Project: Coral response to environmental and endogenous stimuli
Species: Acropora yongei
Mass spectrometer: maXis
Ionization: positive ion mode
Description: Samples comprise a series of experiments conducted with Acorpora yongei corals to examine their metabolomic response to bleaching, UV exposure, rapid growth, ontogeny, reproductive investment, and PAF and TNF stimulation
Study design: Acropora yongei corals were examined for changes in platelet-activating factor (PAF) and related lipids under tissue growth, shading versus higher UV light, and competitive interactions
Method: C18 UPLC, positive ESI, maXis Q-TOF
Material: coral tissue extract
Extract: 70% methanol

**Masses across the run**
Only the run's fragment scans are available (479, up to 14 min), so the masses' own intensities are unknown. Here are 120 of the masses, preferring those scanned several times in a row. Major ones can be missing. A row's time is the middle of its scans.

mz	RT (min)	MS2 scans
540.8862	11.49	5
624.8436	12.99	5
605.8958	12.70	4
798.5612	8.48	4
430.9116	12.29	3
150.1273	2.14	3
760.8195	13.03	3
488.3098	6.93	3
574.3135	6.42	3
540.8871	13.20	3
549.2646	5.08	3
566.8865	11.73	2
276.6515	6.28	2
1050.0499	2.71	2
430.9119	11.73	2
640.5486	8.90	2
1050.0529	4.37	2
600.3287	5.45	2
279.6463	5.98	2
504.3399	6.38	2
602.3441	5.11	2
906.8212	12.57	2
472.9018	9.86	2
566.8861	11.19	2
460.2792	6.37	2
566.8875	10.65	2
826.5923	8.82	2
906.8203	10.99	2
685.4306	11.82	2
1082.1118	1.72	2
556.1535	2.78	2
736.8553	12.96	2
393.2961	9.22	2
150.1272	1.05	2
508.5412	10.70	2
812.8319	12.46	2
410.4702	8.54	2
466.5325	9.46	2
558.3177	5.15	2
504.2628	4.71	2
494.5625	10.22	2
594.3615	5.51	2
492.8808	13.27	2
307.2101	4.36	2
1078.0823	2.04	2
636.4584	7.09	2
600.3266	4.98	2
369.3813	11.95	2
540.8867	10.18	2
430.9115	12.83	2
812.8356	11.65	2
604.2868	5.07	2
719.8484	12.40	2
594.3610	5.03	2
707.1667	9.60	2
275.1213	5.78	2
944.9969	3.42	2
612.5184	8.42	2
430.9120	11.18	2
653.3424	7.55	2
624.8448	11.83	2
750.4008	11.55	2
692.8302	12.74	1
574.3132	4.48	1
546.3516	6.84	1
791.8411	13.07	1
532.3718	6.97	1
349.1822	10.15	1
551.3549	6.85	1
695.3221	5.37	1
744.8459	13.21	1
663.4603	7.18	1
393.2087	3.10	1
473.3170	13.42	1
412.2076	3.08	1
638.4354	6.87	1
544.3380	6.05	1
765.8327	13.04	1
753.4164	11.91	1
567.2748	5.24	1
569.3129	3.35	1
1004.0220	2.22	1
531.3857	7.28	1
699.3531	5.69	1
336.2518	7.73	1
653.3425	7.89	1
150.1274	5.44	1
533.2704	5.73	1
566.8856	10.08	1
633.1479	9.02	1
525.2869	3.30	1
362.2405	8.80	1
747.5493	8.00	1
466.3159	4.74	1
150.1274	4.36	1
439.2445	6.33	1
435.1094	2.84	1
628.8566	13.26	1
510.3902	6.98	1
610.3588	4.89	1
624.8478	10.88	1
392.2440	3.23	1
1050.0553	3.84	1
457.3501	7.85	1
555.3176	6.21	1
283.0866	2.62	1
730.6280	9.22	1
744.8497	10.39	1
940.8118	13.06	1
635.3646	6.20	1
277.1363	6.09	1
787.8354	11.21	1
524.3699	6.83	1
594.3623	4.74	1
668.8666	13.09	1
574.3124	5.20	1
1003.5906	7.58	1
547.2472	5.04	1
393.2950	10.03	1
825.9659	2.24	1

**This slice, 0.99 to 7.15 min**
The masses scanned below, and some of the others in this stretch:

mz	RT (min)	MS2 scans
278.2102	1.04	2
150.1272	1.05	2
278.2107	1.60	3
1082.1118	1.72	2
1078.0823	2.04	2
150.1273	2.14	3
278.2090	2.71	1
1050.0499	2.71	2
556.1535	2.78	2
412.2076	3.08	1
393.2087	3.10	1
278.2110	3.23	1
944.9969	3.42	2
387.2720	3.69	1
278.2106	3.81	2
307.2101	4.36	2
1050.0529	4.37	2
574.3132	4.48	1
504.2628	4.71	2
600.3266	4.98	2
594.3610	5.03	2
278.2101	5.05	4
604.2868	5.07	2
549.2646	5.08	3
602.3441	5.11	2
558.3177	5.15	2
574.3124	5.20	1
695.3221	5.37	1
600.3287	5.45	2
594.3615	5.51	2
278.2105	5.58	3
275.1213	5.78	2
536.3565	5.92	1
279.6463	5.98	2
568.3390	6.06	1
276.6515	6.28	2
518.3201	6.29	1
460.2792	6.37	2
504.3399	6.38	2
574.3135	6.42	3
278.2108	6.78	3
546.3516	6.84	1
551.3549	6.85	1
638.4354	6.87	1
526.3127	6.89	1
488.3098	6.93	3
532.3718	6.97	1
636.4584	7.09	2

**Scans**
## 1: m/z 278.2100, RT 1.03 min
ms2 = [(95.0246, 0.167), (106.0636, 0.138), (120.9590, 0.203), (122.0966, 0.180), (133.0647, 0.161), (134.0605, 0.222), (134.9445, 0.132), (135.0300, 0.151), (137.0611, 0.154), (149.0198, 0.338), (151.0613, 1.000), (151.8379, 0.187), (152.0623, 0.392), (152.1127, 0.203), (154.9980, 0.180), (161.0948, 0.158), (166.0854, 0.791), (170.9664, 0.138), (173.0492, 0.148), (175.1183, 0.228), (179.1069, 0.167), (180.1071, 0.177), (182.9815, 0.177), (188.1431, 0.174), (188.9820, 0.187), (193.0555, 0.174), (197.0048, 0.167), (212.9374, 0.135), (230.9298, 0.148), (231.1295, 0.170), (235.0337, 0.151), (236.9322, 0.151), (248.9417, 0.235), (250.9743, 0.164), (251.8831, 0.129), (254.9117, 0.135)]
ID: [M+H]+ of C17H27NO2; a weak lead is 2-Ethylhexyl 4-(dimethylamino)benzoate, CCCCC(CC)COC(=O)c1ccc(N(C)C)cc1 or something close to it. Some main peaks are unassigned, so the spectrum may be mixed.

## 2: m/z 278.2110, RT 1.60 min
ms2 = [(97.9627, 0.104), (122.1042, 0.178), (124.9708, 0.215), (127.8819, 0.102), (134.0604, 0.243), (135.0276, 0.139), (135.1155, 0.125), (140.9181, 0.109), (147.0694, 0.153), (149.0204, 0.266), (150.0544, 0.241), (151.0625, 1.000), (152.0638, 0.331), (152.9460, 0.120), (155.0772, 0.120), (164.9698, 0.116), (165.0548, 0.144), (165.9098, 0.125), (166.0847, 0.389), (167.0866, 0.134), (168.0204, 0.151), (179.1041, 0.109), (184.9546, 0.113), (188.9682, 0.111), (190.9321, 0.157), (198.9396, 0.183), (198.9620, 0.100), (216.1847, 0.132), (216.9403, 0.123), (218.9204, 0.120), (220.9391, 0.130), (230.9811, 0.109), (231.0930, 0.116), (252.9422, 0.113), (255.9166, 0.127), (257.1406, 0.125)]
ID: [M+H]+ of C17H27NO2; best candidate, uncertain: 2-Ethylhexyl 4-(dimethylamino)benzoate, CCCCC(CC)COC(=O)c1ccc(N(C)C)cc1. Some main peaks are unassigned, so the spectrum may be mixed.

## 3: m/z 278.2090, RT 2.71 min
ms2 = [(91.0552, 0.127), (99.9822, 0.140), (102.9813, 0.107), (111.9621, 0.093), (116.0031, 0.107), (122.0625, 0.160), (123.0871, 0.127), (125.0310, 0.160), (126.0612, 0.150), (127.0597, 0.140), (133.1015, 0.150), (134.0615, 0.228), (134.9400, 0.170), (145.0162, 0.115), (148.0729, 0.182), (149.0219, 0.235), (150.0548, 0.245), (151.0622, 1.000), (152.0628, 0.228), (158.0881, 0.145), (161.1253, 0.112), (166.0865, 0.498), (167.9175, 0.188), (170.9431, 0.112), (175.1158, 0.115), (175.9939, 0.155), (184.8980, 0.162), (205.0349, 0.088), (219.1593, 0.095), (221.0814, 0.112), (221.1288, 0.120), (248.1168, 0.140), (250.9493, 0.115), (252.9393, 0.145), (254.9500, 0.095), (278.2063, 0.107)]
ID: [M+H]+ of C17H27NO2; a weak lead is 2-Ethylhexyl 4-(dimethylamino)benzoate, CCCCC(CC)COC(=O)c1ccc(N(C)C)cc1 or something close to it. Some main peaks are unassigned, so the spectrum may be mixed.

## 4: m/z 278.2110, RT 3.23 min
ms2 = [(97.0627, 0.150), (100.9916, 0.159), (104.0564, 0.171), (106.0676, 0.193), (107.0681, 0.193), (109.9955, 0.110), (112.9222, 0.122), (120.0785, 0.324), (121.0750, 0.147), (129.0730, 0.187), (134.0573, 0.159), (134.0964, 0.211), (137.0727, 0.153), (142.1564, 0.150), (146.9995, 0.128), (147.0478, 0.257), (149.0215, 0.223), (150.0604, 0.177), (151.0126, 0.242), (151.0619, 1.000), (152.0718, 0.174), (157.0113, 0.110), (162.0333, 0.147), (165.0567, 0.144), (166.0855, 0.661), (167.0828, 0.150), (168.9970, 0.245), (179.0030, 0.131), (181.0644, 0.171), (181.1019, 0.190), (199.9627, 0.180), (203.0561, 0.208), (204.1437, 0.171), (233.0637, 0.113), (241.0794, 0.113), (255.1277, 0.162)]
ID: [M+H]+ of C17H27NO2; a weak lead is 2-Ethylhexyl 4-(dimethylamino)benzoate, CCCCC(CC)COC(=O)c1ccc(N(C)C)cc1 or something close to it. Some main peaks are unassigned, so the spectrum may be mixed.

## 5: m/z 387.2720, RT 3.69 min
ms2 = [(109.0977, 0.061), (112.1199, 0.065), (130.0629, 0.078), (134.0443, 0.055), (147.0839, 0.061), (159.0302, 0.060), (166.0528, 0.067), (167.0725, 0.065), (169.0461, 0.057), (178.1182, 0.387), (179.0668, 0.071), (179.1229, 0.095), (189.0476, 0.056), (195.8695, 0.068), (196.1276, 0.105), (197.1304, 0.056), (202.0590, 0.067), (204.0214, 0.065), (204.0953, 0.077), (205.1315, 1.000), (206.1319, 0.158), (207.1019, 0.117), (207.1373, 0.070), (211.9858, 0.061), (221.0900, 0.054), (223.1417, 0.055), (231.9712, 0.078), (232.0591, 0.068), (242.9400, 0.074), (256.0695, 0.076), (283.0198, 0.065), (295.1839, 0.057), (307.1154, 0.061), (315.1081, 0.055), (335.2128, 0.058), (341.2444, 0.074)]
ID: Ion formula probably C20H36N4NaO2+. A better scan would help confirm this.

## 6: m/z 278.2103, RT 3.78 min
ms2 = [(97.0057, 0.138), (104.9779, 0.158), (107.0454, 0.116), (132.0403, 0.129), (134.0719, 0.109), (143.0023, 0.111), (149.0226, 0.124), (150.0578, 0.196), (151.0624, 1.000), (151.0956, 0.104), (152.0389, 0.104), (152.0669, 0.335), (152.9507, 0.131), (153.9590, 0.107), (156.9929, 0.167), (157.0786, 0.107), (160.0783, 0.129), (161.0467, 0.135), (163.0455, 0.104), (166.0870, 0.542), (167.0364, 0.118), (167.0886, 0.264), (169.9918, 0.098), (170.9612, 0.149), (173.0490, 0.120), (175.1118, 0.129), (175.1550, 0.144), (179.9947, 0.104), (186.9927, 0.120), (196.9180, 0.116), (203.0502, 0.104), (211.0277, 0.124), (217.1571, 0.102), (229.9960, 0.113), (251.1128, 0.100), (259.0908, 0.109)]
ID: [M+H]+ of C17H27NO2; a weak lead is 2-Ethylhexyl 4-(dimethylamino)benzoate, CCCCC(CC)COC(=O)c1ccc(N(C)C)cc1 or something close to it. Some main peaks are unassigned, so the spectrum may be mixed.

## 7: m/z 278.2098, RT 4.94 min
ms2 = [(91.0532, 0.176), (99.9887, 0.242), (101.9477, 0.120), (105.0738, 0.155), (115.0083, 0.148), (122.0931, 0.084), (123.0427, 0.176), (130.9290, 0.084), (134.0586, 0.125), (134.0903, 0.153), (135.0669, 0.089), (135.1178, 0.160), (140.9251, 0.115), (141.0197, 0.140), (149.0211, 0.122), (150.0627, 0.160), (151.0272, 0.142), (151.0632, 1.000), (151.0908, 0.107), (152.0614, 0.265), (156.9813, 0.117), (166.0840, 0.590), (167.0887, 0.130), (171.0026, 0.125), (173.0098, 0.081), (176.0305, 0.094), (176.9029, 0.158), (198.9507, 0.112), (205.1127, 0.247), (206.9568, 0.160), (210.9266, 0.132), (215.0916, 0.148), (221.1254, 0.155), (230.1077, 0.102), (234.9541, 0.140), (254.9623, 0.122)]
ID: [M+H]+ of C17H27NO2; best candidate, uncertain: 2-Ethylhexyl 4-(dimethylamino)benzoate, CCCCC(CC)COC(=O)c1ccc(N(C)C)cc1. Some main peaks are unassigned, so the spectrum may be mixed.

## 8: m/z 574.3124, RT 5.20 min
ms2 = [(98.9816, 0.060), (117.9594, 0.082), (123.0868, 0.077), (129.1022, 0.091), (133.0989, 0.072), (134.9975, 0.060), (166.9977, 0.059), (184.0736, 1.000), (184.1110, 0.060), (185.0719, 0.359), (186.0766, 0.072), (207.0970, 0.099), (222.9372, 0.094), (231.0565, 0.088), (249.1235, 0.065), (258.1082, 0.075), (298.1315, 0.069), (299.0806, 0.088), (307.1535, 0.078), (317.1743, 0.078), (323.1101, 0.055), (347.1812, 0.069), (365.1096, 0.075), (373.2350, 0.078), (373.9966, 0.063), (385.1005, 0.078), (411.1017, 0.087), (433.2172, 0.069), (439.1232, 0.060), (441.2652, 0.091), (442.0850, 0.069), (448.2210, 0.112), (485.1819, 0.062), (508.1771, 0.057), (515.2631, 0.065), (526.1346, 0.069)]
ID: Ion formula probably C28H49NO9P+.
Candidates for C28H50NO10P [M+H-H2O]+, with the chance of each:
2-(prostaglandin E2)-glycero-3-phosphocholine, CCCCCC(O)C=CC1C(O)CC(=O)C1CC=CCCCC(=O)OC(CO)COP(=O)([O-])OCC[N+](C)(C)C 10%
2-(prostaglandin H2)-glycero-3-phosphocholine, CCCCCC(O)C=CC1C2CC(OO2)C1CC=CCCCC(=O)OC(CO)COP(=O)([O-])OCC[N+](C)(C)C 8%
none of these 82%
Annotated peaks:
249.1235: C11H22O4P+
258.1082: C8H21NO6P+
299.0806: C17H16O3P+
307.1535: C17H23O5+

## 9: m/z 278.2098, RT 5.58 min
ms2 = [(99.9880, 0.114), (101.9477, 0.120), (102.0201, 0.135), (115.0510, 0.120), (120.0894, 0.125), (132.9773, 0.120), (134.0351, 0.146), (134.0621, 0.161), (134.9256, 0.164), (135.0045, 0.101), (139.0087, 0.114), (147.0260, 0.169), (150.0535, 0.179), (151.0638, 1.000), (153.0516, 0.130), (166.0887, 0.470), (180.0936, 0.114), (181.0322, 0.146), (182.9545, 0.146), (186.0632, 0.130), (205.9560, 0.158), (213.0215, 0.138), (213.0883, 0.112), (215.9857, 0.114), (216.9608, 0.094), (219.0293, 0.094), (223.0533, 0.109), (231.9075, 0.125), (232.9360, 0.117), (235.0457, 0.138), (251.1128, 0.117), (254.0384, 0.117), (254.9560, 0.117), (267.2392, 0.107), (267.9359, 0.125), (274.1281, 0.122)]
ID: [M+H]+ of C17H27NO2; a weak lead is 2-Ethylhexyl 4-(dimethylamino)benzoate, CCCCC(CC)COC(=O)c1ccc(N(C)C)cc1 or something close to it. Some main peaks are unassigned, so the spectrum may be mixed.

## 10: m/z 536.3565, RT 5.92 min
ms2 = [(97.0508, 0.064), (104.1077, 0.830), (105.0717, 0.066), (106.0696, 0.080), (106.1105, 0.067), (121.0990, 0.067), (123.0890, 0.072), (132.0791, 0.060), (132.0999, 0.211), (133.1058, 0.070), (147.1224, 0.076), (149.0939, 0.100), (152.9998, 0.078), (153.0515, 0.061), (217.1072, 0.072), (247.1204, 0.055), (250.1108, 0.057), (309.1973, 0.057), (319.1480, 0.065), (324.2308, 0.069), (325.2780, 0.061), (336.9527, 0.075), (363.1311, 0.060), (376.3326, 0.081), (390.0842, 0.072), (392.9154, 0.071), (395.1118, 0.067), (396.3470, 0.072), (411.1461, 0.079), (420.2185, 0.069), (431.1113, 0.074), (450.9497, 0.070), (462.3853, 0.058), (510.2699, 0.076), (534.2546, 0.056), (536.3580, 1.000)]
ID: [M+H]+ of C30H49NO7; a weak lead is LDGCC 20:5, CCC=CCC=CCC=CCC=CCC=CCCCC(=O)OCC(O)COC(OCC[N+](C)(C)C)C(=O)[O-] or something close to it. A better scan would help confirm this.
Candidates for C30H49NO7 [M+H]+, with the chance of each:
LDGCC 20:5, CCC=CCC=CCC=CCC=CCC=CCCCC(=O)OCC(O)COC(OCC[N+](C)(C)C)C(=O)[O-] 10%
none of these 90%
Annotated peaks:
104.1077: C5H14NO+
105.0717: C8H9+
132.0791: C9H10N+
217.1072: C10H17O5+
396.3470: C24H46NO3+
536.3580: C30H50NO7+ (precursor)

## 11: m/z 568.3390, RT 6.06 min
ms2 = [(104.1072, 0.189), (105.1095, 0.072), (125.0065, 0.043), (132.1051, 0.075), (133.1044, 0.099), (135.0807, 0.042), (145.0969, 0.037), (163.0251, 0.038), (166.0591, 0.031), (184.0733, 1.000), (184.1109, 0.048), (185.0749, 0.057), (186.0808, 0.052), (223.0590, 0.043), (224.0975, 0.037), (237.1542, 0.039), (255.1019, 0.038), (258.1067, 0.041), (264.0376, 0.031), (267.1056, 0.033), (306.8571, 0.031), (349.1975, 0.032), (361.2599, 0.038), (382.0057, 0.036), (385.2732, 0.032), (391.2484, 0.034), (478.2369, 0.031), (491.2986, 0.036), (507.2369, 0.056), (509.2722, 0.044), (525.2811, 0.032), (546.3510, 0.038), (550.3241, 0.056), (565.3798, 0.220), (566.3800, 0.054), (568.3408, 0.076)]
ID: A weak lead: LPC 22:6, C30H50NO7P, [M+H]+.
Annotated peaks:
104.1072: C5H14NO+
135.0807: C9H11O+
184.0733: C5H15NO4P+
550.3241: C30H49NO6P+ (loss of H2O)
568.3408: C30H51NO7P+ (precursor)

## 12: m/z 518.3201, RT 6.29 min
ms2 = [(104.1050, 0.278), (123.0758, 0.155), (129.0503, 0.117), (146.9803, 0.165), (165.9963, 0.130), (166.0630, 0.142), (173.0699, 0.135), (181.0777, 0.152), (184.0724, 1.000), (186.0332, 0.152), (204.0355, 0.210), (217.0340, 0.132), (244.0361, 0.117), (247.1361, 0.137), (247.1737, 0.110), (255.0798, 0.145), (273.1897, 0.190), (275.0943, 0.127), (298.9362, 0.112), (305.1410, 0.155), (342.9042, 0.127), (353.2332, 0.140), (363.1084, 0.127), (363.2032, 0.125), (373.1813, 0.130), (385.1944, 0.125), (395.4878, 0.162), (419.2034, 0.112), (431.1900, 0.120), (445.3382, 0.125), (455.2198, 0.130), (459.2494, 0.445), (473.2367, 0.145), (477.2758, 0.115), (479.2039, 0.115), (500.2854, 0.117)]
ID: Composition C24H50NNaO7P+; not identified further. A better scan would help confirm this.

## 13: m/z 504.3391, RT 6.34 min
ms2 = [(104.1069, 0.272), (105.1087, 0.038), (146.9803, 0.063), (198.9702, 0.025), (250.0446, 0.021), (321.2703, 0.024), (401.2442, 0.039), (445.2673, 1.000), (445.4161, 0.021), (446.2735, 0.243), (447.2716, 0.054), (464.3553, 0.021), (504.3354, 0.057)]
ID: A weak lead: LPC O-16:0, C24H52NO6P, [M+Na]+.
Annotated peaks:
104.1069: C5H14NO+
146.9803: C2H5NaO4P+
445.2673: C21H43NaO6P+ (loss of C3H9N)

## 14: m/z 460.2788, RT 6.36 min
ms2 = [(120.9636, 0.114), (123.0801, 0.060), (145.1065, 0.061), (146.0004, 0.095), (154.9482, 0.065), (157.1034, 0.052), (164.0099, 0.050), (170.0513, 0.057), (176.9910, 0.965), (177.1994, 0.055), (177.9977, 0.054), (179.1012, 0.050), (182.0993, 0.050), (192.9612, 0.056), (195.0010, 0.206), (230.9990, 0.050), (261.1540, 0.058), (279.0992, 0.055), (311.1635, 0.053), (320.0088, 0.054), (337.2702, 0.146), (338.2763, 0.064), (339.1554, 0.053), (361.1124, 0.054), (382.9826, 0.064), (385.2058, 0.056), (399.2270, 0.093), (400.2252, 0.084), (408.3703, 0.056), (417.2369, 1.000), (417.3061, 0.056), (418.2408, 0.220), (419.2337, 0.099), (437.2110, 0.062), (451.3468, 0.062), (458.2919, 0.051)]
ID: A weak lead: LPE O-16:1, C21H44NO6P, [M+Na]+.
Annotated peaks:
123.0801: C8H11O+
146.0004: C4H5NO3P+
176.9910: C3H7NaO5P+
311.1635: C13H28O6P+
337.2702: C19H38NaO3+
399.2270: C19H37NaO5P+ (loss of C2H7NO)
400.2252: C18H36NNaO5P+ (loss of C3H8O)
417.2369: C19H39NaO6P+ (loss of C2H5N)

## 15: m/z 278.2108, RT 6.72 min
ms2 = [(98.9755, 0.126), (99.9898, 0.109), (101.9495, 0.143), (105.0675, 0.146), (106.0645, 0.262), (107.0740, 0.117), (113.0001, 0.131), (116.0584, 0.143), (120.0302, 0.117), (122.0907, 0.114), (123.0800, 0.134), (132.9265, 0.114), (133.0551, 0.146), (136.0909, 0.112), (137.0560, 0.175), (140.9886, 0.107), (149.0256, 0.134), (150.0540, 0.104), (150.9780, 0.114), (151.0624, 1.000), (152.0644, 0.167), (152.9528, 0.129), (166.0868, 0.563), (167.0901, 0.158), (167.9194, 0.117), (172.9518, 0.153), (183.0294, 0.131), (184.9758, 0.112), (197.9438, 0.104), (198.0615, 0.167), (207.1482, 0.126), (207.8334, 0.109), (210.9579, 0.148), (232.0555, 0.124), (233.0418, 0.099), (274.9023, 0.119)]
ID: [M+H]+ of C17H27NO2; best candidate, uncertain: 2-Ethylhexyl 4-(dimethylamino)benzoate, CCCCC(CC)COC(=O)c1ccc(N(C)C)cc1. Some main peaks are unassigned, so the spectrum may be mixed.

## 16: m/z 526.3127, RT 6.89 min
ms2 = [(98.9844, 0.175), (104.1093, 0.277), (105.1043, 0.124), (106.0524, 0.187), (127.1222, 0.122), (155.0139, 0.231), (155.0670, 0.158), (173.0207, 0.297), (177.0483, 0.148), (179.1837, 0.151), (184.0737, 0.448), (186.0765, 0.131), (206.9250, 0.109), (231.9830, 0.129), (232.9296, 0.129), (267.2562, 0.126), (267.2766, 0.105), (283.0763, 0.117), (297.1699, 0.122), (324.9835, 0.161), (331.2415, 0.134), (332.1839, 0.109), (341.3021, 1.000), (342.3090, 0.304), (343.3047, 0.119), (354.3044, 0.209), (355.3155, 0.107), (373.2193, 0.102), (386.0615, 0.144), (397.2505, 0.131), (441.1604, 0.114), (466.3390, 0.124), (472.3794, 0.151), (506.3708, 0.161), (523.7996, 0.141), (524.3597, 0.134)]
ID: A weak lead: LPS 18:0, C24H48NO9P, [M+H]+.
Annotated peaks:
98.9844: H4O4P+
173.0207: C3H10O6P+
231.9830: C3H7NO9P+
331.2415: C18H36O3P+
332.1839: C12H31NO7P+
341.3021: C21H41O3+
397.2505: C22H38O4P+

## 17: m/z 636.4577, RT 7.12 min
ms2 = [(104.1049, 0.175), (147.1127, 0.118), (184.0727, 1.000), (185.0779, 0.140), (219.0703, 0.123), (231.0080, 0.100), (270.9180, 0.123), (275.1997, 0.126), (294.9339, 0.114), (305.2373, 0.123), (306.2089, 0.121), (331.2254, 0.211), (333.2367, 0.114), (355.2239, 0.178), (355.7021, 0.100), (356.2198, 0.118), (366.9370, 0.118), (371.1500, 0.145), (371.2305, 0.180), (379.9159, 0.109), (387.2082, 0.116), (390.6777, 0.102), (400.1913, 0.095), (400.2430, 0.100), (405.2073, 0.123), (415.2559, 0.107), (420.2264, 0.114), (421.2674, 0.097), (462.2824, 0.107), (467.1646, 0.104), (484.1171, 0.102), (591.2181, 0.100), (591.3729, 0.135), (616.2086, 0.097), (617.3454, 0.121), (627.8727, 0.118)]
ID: A weak lead: PC 25:0, C33H66NO8P, [M+H]+.

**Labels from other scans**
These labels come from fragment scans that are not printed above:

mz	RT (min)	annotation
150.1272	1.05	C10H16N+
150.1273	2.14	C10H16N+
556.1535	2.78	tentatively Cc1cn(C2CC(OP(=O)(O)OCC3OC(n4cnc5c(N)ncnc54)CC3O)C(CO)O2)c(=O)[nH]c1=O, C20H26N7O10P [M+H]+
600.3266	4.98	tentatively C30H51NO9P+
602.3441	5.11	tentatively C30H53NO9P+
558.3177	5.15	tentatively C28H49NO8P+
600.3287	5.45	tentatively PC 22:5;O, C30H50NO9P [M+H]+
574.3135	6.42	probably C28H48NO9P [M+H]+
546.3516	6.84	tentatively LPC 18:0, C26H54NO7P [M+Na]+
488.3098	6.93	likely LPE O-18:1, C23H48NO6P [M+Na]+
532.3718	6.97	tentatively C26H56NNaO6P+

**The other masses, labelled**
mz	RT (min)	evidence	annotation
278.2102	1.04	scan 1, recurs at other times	tentatively 2-Ethylhexyl 4-(dimethylamino)benzoate or an isomer, C17H27NO2 [M+H]+ (the spectrum may be mixed) (perhaps background, or a peak's tail)
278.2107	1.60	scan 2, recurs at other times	tentatively 2-Ethylhexyl 4-(dimethylamino)benzoate, C17H27NO2 [M+H]+ (the spectrum may be mixed) (perhaps background, or a peak's tail)
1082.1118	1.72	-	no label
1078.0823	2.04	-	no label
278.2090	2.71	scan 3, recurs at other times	tentatively 2-Ethylhexyl 4-(dimethylamino)benzoate or an isomer, C17H27NO2 [M+H]+ (the spectrum may be mixed) (perhaps background, or a peak's tail)
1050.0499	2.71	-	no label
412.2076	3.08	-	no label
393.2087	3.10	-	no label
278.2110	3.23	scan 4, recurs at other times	tentatively 2-Ethylhexyl 4-(dimethylamino)benzoate or an isomer, C17H27NO2 [M+H]+ (the spectrum may be mixed) (perhaps background, or a peak's tail)
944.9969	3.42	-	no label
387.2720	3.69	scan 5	tentatively C20H36N4NaO2+
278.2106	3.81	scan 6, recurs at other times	tentatively 2-Ethylhexyl 4-(dimethylamino)benzoate or an isomer, C17H27NO2 [M+H]+ (the spectrum may be mixed) (perhaps background, or a peak's tail)
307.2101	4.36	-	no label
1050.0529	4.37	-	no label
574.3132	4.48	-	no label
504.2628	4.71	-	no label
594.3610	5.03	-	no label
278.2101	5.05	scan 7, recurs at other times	tentatively 2-Ethylhexyl 4-(dimethylamino)benzoate, C17H27NO2 [M+H]+ (the spectrum may be mixed) (perhaps background, or a peak's tail)
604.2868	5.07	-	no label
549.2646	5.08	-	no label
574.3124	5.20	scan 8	tentatively C28H49NO9P+
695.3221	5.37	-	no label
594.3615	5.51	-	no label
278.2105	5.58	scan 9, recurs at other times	tentatively 2-Ethylhexyl 4-(dimethylamino)benzoate or an isomer, C17H27NO2 [M+H]+ (the spectrum may be mixed) (perhaps background, or a peak's tail)
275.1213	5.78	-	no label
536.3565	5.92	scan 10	tentatively LDGCC 20:5 or an isomer, C30H49NO7 [M+H]+
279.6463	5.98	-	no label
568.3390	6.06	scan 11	tentatively LPC 22:6, C30H50NO7P [M+H]+
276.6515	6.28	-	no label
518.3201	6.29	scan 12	probably C24H50NNaO7P+
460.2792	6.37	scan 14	tentatively LPE O-16:1, C21H44NO6P [M+Na]+
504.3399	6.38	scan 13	tentatively LPC O-16:0, C24H52NO6P [M+Na]+
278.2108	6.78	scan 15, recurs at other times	tentatively 2-Ethylhexyl 4-(dimethylamino)benzoate, C17H27NO2 [M+H]+ (the spectrum may be mixed) (perhaps background, or a peak's tail)
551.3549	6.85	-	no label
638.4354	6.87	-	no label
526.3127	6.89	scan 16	tentatively LPS 18:0, C24H48NO9P [M+H]+
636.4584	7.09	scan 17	tentatively PC 25:0, C33H66NO8P [M+H]+